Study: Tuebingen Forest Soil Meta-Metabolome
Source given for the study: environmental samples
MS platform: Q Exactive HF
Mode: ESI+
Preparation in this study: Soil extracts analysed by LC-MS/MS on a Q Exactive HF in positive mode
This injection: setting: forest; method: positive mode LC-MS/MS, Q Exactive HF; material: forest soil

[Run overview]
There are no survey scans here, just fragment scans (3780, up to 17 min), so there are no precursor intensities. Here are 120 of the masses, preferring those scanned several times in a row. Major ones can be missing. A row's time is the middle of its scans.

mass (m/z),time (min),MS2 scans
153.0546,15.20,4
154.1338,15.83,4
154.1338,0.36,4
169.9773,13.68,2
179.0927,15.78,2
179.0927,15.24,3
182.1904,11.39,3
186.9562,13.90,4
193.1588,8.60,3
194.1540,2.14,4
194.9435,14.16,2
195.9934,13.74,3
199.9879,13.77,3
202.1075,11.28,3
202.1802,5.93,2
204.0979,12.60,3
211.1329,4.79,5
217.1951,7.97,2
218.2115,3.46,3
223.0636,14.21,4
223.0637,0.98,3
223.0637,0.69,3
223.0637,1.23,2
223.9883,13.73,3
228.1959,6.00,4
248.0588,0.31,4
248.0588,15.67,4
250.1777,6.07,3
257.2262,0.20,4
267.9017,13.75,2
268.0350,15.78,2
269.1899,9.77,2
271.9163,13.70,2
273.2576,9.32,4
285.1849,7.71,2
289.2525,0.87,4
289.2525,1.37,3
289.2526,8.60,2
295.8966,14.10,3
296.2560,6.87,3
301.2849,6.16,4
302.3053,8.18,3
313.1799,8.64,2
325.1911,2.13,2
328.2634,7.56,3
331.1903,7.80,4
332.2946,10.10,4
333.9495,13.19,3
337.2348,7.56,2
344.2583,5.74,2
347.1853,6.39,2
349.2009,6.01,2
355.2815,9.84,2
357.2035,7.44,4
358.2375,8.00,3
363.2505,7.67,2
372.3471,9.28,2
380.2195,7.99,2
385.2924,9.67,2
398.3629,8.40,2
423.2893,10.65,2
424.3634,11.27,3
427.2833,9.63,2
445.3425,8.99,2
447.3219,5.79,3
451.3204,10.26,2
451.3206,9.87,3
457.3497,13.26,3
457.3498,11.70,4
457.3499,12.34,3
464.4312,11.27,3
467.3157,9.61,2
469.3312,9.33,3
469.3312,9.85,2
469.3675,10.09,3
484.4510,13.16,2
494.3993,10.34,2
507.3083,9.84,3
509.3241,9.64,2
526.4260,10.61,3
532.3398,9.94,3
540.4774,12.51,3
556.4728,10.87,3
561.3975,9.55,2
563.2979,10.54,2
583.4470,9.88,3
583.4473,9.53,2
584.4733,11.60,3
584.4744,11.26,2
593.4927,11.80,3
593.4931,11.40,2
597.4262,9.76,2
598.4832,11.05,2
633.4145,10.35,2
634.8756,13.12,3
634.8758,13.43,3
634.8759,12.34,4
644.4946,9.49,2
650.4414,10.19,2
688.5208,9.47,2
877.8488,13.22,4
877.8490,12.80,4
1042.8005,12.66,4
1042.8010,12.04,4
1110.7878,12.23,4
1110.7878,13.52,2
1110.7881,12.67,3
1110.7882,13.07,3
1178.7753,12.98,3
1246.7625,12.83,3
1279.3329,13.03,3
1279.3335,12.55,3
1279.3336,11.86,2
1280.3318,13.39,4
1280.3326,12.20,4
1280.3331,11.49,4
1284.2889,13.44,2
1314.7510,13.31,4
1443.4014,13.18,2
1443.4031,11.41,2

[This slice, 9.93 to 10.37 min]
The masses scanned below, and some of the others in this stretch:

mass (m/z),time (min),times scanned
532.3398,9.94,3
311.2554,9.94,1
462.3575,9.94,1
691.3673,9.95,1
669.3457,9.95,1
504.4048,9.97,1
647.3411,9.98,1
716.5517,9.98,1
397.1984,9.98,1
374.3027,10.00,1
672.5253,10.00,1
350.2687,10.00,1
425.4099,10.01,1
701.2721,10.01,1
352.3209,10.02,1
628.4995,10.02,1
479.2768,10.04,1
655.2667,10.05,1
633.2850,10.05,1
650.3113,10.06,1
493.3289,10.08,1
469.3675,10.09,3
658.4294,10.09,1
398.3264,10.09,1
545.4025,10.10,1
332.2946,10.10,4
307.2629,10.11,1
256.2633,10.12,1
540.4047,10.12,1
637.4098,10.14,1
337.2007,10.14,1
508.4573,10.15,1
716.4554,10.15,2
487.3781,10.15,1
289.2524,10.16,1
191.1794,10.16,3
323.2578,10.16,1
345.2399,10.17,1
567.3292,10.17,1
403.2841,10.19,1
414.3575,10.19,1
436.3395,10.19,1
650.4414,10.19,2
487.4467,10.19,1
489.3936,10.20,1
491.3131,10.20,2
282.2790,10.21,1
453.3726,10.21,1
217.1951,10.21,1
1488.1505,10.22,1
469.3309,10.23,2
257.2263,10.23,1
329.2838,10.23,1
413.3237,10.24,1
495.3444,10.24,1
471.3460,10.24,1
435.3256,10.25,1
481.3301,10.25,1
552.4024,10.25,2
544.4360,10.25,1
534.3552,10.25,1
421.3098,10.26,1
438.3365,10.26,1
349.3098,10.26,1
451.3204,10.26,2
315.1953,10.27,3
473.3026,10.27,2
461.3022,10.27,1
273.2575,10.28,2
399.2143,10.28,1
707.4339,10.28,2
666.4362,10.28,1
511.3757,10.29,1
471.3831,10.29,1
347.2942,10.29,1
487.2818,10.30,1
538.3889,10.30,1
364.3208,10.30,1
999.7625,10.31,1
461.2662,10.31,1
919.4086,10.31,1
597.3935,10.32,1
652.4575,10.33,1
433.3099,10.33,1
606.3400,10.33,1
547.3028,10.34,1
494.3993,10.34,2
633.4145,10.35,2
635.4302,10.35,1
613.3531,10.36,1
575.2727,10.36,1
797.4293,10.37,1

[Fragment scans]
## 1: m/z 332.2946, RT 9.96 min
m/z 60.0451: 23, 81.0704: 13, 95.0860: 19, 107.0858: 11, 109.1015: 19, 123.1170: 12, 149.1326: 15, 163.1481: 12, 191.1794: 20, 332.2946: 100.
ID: The ion is C22H38NO+. (p = 1.00).
Peaks: 332.2946: C22H38NO+ precursor; 191.1794: C14H23+; 163.1481: C12H19+; 149.1326: C11H17+; 123.1170: C9H15+; 109.1015: C8H13+; 107.0858: C8H11+; 95.0860: C7H11+; 81.0704: C6H9+; 60.0451: C2H6NO+

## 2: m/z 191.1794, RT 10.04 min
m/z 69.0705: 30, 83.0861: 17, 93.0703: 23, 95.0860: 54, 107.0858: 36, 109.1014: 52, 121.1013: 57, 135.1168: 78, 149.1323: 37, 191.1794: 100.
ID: The ion is C14H23+. (p = 1.00).
Peaks: 191.1794: C14H23+ precursor; 149.1323: C11H17+ loss of C3H6; 135.1168: C10H15+ loss of C4H8; 109.1014: C8H13+ loss of C6H10; 107.0858: C8H11+ loss of C6H12; 95.0860: C7H11+ loss of C7H12; 93.0703: C7H9+ loss of C7H14; 83.0861: C6H11+; 69.0705: C5H9+

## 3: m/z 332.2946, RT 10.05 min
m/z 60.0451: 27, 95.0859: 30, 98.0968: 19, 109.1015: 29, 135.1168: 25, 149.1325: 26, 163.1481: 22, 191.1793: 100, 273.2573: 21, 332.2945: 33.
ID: The ion is C22H38NO+. (p = 1.00).
Peaks: 332.2945: C22H38NO+ precursor; 273.2573: C20H33+ loss of C2H5NO; 191.1793: C14H23+; 163.1481: C12H19+; 149.1325: C11H17+; 135.1168: C10H15+; 109.1015: C8H13+; 98.0968: C6H12N+; 95.0859: C7H11+; 60.0451: C2H6NO+

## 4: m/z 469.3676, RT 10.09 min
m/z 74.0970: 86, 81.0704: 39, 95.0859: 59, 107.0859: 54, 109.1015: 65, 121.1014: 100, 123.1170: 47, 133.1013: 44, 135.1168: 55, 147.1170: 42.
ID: The ion is C31H49O3+. (p = 1.00).
Peaks: 147.1170: C11H15+; 135.1168: C10H15+; 123.1170: C9H15+; 109.1015: C8H13+; 107.0859: C8H11+; 95.0859: C7H11+; 81.0704: C6H9+

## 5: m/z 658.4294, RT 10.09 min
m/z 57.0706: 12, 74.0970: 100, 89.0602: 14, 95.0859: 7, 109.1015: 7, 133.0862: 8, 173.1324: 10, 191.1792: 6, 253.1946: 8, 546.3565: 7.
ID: Low-mass fragments fit 173.1324 C13H17+, 109.1015 C8H13+, 95.0859 C7H11+, 89.0602 C4H9O2+. No confident formula. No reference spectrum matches.

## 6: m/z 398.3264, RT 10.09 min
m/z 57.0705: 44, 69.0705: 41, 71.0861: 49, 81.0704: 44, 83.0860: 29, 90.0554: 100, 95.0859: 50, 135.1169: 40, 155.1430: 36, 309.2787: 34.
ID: Ion formula probably C23H44NO4+. (p = 0.85).
Peaks: 309.2787: C20H37O2+ loss of C3H7NO2; 155.1430: C10H19O+; 135.1169: C10H15+; 95.0859: C7H11+; 90.0554: C3H8NO2+; 83.0860: C6H11+; 81.0704: C6H9+; 71.0861: C5H11+; 69.0705: C5H9+; 57.0705: C4H9+

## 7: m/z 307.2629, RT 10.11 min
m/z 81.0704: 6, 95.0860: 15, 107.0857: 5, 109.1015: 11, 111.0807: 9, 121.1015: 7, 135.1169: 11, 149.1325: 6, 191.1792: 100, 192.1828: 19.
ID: The ion is C20H35O2+. (p = 0.99).
Peaks: 191.1792: C14H23+; 149.1325: C11H17+; 135.1169: C10H15+; 111.0807: C7H11O+; 109.1015: C8H13+; 107.0857: C8H11+; 95.0860: C7H11+; 81.0704: C6H9+

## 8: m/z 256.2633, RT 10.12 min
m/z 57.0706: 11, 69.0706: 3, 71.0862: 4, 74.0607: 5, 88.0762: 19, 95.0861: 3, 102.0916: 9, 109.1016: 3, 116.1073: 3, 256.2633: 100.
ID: The ion is C16H34NO+. (p = 1.00). Likely class: Fatty Acyls. Possibly formed in the source.
Peaks: 256.2633: C16H34NO+ precursor; 116.1073: C6H14NO+; 109.1016: C8H13+; 102.0916: C5H12NO+; 95.0861: C7H11+; 88.0762: C4H10NO+; 74.0607: C3H8NO+; 71.0862: C5H11+; 69.0706: C5H9+; 57.0706: C4H9+

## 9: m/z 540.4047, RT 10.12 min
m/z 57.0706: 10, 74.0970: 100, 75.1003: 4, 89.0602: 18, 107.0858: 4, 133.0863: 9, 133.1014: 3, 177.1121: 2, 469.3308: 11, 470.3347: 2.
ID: The ion is C34H54NO4+. (p = 0.93).
Peaks: 469.3308: C30H45O4+ loss of C4H9N; 107.0858: C8H11+; 74.0970: C4H12N+; 57.0706: C4H9+

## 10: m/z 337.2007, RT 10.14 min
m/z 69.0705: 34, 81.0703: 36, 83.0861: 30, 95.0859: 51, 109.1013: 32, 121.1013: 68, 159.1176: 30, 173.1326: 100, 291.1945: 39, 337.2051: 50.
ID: Mass differences fit CH2O2 to 291.1945. Low-mass fragments fit 173.1326 C13H17+, 109.1013 C8H13+, 95.0859 C7H11+, 81.0703 C6H9+. No confident formula. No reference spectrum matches.

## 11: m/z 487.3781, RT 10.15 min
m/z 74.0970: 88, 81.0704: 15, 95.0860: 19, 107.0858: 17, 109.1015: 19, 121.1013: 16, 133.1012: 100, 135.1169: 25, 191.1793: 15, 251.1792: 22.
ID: The ion is C31H51O4+. (p = 0.95).
Peaks: 251.1792: C19H23+; 191.1793: C14H23+; 135.1169: C10H15+; 109.1015: C8H13+; 107.0858: C8H11+; 95.0860: C7H11+; 81.0704: C6H9+

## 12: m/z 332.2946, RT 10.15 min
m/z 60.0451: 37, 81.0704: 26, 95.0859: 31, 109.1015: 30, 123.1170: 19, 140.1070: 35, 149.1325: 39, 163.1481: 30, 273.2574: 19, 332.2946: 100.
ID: The ion is C22H38NO+. (p = 1.00).
Peaks: 332.2946: C22H38NO+ precursor; 273.2574: C20H33+ loss of C2H5NO; 163.1481: C12H19+; 149.1325: C11H17+; 140.1070: C8H14NO+; 123.1170: C9H15+; 109.1015: C8H13+; 95.0859: C7H11+; 81.0704: C6H9+; 60.0451: C2H6NO+

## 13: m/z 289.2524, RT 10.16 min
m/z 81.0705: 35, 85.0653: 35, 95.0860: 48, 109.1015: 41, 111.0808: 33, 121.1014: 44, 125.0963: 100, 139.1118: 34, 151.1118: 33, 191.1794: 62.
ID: The ion is C20H33O+. (p = 1.00).
Peaks: 191.1794: C14H23+ loss of C6H10O; 151.1118: C10H15O+; 139.1118: C9H15O+; 125.0963: C8H13O+; 111.0808: C7H11O+; 109.1015: C8H13+; 95.0860: C7H11+; 85.0653: C5H9O+; 81.0705: C6H9+

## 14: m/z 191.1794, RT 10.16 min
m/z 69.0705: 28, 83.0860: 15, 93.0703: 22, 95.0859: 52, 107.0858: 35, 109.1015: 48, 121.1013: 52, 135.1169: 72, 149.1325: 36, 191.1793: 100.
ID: The ion is C14H23+. (p = 1.00).
Peaks: 191.1793: C14H23+ precursor; 149.1325: C11H17+ loss of C3H6; 135.1169: C10H15+ loss of C4H8; 109.1015: C8H13+ loss of C6H10; 107.0858: C8H11+ loss of C6H12; 95.0859: C7H11+ loss of C7H12; 93.0703: C7H9+ loss of C7H14; 83.0860: C6H11+; 69.0705: C5H9+

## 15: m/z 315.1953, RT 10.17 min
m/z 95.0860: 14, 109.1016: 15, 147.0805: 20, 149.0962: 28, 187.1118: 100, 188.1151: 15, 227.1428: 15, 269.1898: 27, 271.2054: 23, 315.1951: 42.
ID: The ion is C20H27O3+. (p = 1.00). Likely class: Prenol lipids.
Peaks: 315.1951: C20H27O3+ precursor; 271.2054: C19H27O+ loss of CO2; 269.1898: C19H25O+ loss of CH2O2; 227.1428: C16H19O+ loss of C4H8O2; 187.1118: C13H15O+; 149.0962: C10H13O+; 147.0805: C10H11O+; 109.1016: C8H13+; 95.0860: C7H11+

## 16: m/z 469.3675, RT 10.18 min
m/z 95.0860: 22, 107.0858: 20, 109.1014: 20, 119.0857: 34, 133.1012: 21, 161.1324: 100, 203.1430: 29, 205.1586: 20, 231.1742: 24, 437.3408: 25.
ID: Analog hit: Alisol B 23-acetate | CC(=O)OC(CC(C)C1=C2CC(O)C3C4(C)CCC(=O)C(C)(C)C4CCC3(C)C2(C)CC1)C1OC1(C)C | [M+H-H2O]+ | delta -27.9949 | -CO. 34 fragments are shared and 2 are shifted. Ion formula C31H49O3+. The formula is firmer than the structure.
Peaks: 437.3408: C30H45O2+ loss of CH4O; 231.1742: C16H23O+; 205.1586: C14H21O+; 203.1430: C14H19O+; 161.1324: C12H17+; 119.0857: C9H11+; 109.1014: C8H13+; 107.0858: C8H11+; 95.0860: C7H11+

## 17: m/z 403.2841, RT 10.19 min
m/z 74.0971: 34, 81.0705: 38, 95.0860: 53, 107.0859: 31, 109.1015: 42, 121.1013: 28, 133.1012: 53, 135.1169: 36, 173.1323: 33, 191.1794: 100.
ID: Ion C25H39O4+, likely [M+H]+ of C25H38O4; structure open. (p = 0.84).
Peaks: 191.1794: C14H23+; 173.1323: C13H17+; 135.1169: C10H15+; 109.1015: C8H13+; 107.0859: C8H11+; 95.0860: C7H11+; 81.0705: C6H9+
Possible structures for C25H38O4 [M+H]+ (probability): Scalarin, CC1(C)CCCC2(C)C1CCC1(C)C2CC(O)C2(C)C3C(=CCC12)C(=O)OC3O 8%; Hyrtios sesterterpene 1, CC1(C)CCCC2(C)C1CCC1(C)C2CC(O)C2(C)C3OC(=O)C=C3C(O)CC12 4%; none of these 88%

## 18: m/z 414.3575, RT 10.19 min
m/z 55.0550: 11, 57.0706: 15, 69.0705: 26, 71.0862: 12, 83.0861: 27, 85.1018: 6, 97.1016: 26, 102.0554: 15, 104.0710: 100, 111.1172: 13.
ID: The ion is C24H48NO4+. (p = 1.00). Likely class: Carboxylic acids and derivatives.
Peaks: 111.1172: C8H15+; 104.0710: C4H10NO2+; 102.0554: C4H8NO2+; 97.1016: C7H13+; 85.1018: C6H13+; 83.0861: C6H11+; 71.0862: C5H11+; 69.0705: C5H9+; 57.0706: C4H9+; 55.0550: C4H7+

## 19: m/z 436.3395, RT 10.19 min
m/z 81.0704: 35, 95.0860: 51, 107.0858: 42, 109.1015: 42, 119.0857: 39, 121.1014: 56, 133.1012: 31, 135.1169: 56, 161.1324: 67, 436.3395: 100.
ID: The ion is C24H47NNaO4+. This ion alone may not settle the call. (p = 0.94).
Peaks: 436.3395: C24H47NNaO4+ precursor; 161.1324: C12H17+; 135.1169: C10H15+; 119.0857: C9H11+; 109.1015: C8H13+; 107.0858: C8H11+; 95.0860: C7H11+; 81.0704: C6H9+

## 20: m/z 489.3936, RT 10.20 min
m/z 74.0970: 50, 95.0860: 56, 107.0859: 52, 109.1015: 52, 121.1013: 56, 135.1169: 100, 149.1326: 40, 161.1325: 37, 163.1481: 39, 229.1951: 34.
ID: The ion is C31H53O4+. (p = 0.99). Likely class: Prenol lipids.
Peaks: 229.1951: C17H25+; 163.1481: C12H19+; 161.1325: C12H17+; 149.1326: C11H17+; 135.1169: C10H15+; 109.1015: C8H13+; 107.0859: C8H11+; 95.0860: C7H11+

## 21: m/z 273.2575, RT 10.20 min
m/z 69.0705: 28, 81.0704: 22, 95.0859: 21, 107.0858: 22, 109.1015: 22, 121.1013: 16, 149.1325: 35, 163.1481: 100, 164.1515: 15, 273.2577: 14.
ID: The ion is C20H33+. (p = 1.00).
Peaks: 273.2577: C20H33+ precursor; 163.1481: C12H19+; 149.1325: C11H17+; 109.1015: C8H13+; 107.0858: C8H11+; 95.0859: C7H11+; 81.0704: C6H9+; 69.0705: C5H9+

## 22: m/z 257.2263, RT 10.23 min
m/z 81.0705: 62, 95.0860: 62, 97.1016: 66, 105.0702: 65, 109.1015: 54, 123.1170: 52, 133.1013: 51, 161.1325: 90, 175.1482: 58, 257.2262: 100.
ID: The ion is C19H29+. (p = 0.99).
Peaks: 257.2262: C19H29+ precursor; 175.1482: C13H19+ loss of C6H10; 161.1325: C12H17+ loss of C7H12; 123.1170: C9H15+; 109.1015: C8H13+; 105.0702: C8H9+; 97.1016: C7H13+; 95.0860: C7H11+; 81.0705: C6H9+

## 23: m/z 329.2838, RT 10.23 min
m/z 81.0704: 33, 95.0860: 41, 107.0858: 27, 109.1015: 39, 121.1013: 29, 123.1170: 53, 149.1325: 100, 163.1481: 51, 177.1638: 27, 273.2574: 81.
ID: Ion formula probably C23H37O+. (p = 0.88).
Peaks: 273.2574: C20H33+ loss of C3H4O; 177.1638: C13H21+; 163.1481: C12H19+; 149.1325: C11H17+; 123.1170: C9H15+; 109.1015: C8H13+; 107.0858: C8H11+; 95.0860: C7H11+; 81.0704: C6H9+

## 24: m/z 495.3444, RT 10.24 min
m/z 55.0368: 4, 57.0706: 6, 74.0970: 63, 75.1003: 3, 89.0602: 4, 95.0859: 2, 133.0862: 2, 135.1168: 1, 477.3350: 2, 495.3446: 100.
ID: Ion formula probably C30H48NaO4+. This spectrum alone may not be enough to confirm it.

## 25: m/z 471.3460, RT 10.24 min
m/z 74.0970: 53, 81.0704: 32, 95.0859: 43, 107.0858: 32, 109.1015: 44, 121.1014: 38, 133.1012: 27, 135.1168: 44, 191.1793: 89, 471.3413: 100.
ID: Low-mass fragments fit 135.1168 C10H15+, 109.1015 C8H13+, 107.0858 C8H11+, 95.0859 C7H11+, 81.0704 C6H9+, 74.0970 C4H12N+. No confident formula. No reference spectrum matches.

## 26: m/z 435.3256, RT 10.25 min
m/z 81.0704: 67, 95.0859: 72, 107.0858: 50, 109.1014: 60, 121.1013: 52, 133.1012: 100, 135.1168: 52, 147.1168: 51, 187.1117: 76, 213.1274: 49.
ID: The ion is C30H43O2+. Possibly formed in the source. (p = 1.00).
Peaks: 213.1274: C15H17O+; 187.1117: C13H15O+; 147.1168: C11H15+; 135.1168: C10H15+; 109.1014: C8H13+; 107.0858: C8H11+; 95.0859: C7H11+; 81.0704: C6H9+

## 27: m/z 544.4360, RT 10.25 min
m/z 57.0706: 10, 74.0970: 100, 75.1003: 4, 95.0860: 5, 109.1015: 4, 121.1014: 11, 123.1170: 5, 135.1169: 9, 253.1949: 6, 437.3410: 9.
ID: The ion is C34H58NO4+. (p = 0.99).
Peaks: 253.1949: C19H25+; 135.1169: C10H15+; 123.1170: C9H15+; 109.1015: C8H13+; 95.0860: C7H11+; 57.0706: C4H9+

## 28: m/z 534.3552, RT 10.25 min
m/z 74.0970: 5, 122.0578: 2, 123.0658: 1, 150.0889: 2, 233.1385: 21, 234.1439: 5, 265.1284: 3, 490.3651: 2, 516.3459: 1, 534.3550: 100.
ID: Ion formula probably C32H49NNaO4+. This ion alone may not settle the call. (p = 0.83).
Peaks: 534.3550: C32H49NNaO4+ precursor; 516.3459: C32H47NNaO3+ loss of H2O; 490.3651: C31H49NNaO2+ loss of CO2; 150.0889: C7H13NNaO+; 123.0658: C4H11O4+; 122.0578: C5H9NNaO+; 74.0970: C4H12N+

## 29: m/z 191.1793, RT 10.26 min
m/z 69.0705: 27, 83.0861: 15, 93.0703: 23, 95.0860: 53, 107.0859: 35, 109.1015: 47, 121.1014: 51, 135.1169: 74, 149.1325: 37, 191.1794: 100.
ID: The ion is C14H23+. (p = 1.00).
Peaks: 191.1794: C14H23+ precursor; 149.1325: C11H17+ loss of C3H6; 135.1169: C10H15+ loss of C4H8; 109.1015: C8H13+ loss of C6H10; 107.0859: C8H11+ loss of C6H12; 95.0860: C7H11+ loss of C7H12; 93.0703: C7H9+ loss of C7H14; 83.0861: C6H11+; 69.0705: C5H9+

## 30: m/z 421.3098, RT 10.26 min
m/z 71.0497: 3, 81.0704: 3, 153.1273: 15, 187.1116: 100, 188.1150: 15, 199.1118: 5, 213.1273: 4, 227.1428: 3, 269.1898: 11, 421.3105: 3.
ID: The ion is C29H41O2+. (p = 0.99). Likely class: Prenol lipids.
Peaks: 421.3105: C29H41O2+ precursor; 269.1898: C19H25O+; 199.1118: C14H15O+; 187.1116: C13H15O+; 153.1273: C10H17O+

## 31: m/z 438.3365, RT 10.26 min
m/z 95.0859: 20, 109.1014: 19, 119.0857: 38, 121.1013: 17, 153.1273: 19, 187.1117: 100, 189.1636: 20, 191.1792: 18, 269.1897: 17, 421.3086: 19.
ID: The ion is C29H44NO2+. (p = 0.94).
Peaks: 269.1897: C19H25O+; 191.1792: C14H23+; 189.1636: C14H21+; 187.1117: C13H15O+; 153.1273: C10H17O+; 119.0857: C9H11+; 109.1014: C8H13+; 95.0859: C7H11+

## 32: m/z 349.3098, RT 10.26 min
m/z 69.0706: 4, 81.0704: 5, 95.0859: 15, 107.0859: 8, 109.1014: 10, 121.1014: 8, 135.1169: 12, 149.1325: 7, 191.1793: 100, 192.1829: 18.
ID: Ion formula probably C23H41O2+. (p = 0.87).
Peaks: 191.1793: C14H23+; 149.1325: C11H17+; 135.1169: C10H15+; 109.1014: C8H13+; 107.0859: C8H11+; 95.0859: C7H11+; 81.0704: C6H9+

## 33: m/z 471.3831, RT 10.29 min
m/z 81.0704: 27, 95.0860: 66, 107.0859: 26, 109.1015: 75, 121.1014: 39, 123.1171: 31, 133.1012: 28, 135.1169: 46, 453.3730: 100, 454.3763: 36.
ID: The ion is C31H51O3+. (p = 1.00).
Peaks: 453.3730: C31H49O2+ loss of H2O; 135.1169: C10H15+; 123.1171: C9H15+; 109.1015: C8H13+; 107.0859: C8H11+; 95.0860: C7H11+; 81.0704: C6H9+

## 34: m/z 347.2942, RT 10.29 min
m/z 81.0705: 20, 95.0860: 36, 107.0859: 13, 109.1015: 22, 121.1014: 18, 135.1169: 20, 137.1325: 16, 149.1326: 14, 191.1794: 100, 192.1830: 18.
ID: The ion is C23H39O2+. (p = 0.99).
Peaks: 191.1794: C14H23+; 149.1326: C11H17+; 137.1325: C10H17+; 135.1169: C10H15+; 109.1015: C8H13+; 107.0859: C8H11+; 95.0860: C7H11+; 81.0705: C6H9+

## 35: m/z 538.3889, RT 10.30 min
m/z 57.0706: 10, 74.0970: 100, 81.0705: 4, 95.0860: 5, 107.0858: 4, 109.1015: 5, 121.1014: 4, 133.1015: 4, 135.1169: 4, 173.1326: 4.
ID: The ion is C34H52NO4+. (p = 0.98).
Peaks: 109.1015: C8H13+; 95.0860: C7H11+; 57.0706: C4H9+

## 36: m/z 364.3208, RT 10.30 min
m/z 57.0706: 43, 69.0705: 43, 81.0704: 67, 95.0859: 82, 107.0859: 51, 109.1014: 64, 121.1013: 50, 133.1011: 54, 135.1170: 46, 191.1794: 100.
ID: The ion is C23H42NO2+. (p = 0.99).
Peaks: 191.1794: C14H23+; 135.1170: C10H15+; 109.1014: C8H13+; 107.0859: C8H11+; 95.0859: C7H11+; 81.0704: C6H9+; 69.0705: C5H9+; 57.0706: C4H9+

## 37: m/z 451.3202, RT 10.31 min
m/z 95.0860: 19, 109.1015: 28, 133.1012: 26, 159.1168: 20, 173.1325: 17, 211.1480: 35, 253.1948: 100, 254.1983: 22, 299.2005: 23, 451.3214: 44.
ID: The ion is C30H43O3+. (p = 0.99).
Peaks: 451.3214: C30H43O3+ precursor; 299.2005: C20H27O2+; 253.1948: C19H25+; 211.1480: C16H19+; 173.1325: C13H17+; 159.1168: C12H15+; 109.1015: C8H13+; 95.0860: C7H11+

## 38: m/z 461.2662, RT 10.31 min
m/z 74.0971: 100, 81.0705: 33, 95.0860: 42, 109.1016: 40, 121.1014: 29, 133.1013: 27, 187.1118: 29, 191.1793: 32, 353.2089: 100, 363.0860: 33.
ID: Low-mass fragments fit 109.1016 C8H13+, 95.0860 C7H11+. No confident formula. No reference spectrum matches.

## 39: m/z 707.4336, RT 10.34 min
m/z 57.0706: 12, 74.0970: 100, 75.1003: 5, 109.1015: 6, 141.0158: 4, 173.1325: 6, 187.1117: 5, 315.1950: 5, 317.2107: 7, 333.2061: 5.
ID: Low-mass fragments fit 173.1325 C13H17+, 109.1015 C8H13+. No confident formula. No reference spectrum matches.

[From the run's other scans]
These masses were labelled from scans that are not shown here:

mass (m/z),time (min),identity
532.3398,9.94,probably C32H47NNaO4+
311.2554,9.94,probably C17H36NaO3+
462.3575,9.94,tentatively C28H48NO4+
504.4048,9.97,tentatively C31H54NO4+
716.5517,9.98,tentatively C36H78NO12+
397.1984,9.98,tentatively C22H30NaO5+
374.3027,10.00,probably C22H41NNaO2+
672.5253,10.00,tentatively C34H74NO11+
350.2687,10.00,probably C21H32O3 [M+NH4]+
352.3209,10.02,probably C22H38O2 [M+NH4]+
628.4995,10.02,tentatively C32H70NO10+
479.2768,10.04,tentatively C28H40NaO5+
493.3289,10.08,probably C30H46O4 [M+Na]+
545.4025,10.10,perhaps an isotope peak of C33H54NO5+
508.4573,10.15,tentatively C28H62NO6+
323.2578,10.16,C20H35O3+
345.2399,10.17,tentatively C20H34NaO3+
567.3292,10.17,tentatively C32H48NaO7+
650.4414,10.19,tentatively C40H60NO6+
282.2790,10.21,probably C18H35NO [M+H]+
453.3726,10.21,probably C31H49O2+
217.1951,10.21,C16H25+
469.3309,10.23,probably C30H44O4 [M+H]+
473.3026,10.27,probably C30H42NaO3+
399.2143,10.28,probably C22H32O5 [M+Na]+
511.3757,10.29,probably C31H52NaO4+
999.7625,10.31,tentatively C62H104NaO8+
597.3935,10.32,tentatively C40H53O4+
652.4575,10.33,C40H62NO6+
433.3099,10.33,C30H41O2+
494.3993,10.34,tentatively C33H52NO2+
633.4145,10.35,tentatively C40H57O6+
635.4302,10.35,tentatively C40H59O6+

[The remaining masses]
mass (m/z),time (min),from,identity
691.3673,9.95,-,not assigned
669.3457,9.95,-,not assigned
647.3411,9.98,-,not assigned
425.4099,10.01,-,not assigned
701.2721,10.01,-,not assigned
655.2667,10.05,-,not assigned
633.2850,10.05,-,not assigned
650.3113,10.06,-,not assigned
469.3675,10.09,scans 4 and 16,C31H49O3+
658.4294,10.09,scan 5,not assigned
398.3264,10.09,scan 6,tentatively C23H44NO4+
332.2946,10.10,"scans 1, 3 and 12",C22H38NO+
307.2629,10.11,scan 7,C20H35O2+
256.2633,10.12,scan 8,C16H34NO+
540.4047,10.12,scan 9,C34H54NO4+
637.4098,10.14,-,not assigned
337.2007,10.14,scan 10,not assigned
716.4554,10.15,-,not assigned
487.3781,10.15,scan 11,C31H51O4+
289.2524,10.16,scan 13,C20H33O+
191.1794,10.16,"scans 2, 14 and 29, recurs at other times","C14H23+ (perhaps background, or a peak's tail)"
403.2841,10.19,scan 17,probably C25H38O4 [M+H]+
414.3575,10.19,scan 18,C24H48NO4+
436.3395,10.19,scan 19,probably C24H47NNaO4+
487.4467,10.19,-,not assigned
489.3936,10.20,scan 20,C31H53O4+
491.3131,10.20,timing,probably [M+Na]+ of the molecule that gives 469.3309 (C30H44O4)
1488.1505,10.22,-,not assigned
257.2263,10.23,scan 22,C19H29+
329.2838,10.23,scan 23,tentatively C23H37O+
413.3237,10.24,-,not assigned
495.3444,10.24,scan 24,tentatively C30H48NaO4+
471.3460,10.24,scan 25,not assigned
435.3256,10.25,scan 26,C30H43O2+
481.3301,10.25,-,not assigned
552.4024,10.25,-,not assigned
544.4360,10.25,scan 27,C34H58NO4+
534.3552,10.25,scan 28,tentatively C32H49NNaO4+
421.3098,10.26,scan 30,C29H41O2+
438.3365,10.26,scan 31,C29H44NO2+
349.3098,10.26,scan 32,tentatively C23H41O2+
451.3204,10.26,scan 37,C30H43O3+
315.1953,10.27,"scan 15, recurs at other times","C20H27O3+ (perhaps background, or a peak's tail)"
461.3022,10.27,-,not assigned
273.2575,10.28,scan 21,C20H33+
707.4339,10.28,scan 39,not assigned
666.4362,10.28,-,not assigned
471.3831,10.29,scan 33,C31H51O3+
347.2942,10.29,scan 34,C23H39O2+
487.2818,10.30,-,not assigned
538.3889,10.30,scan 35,C34H52NO4+
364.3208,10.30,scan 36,C23H42NO2+
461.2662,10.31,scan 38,not assigned
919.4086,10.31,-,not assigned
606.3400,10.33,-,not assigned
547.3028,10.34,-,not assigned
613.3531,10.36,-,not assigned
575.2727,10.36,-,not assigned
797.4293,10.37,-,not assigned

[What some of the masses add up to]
- At 10.23 min, 2 masses probably come from one molecule, C30H44O4: 469.3309 [M+H]+ and 491.3131 [M+Na]+.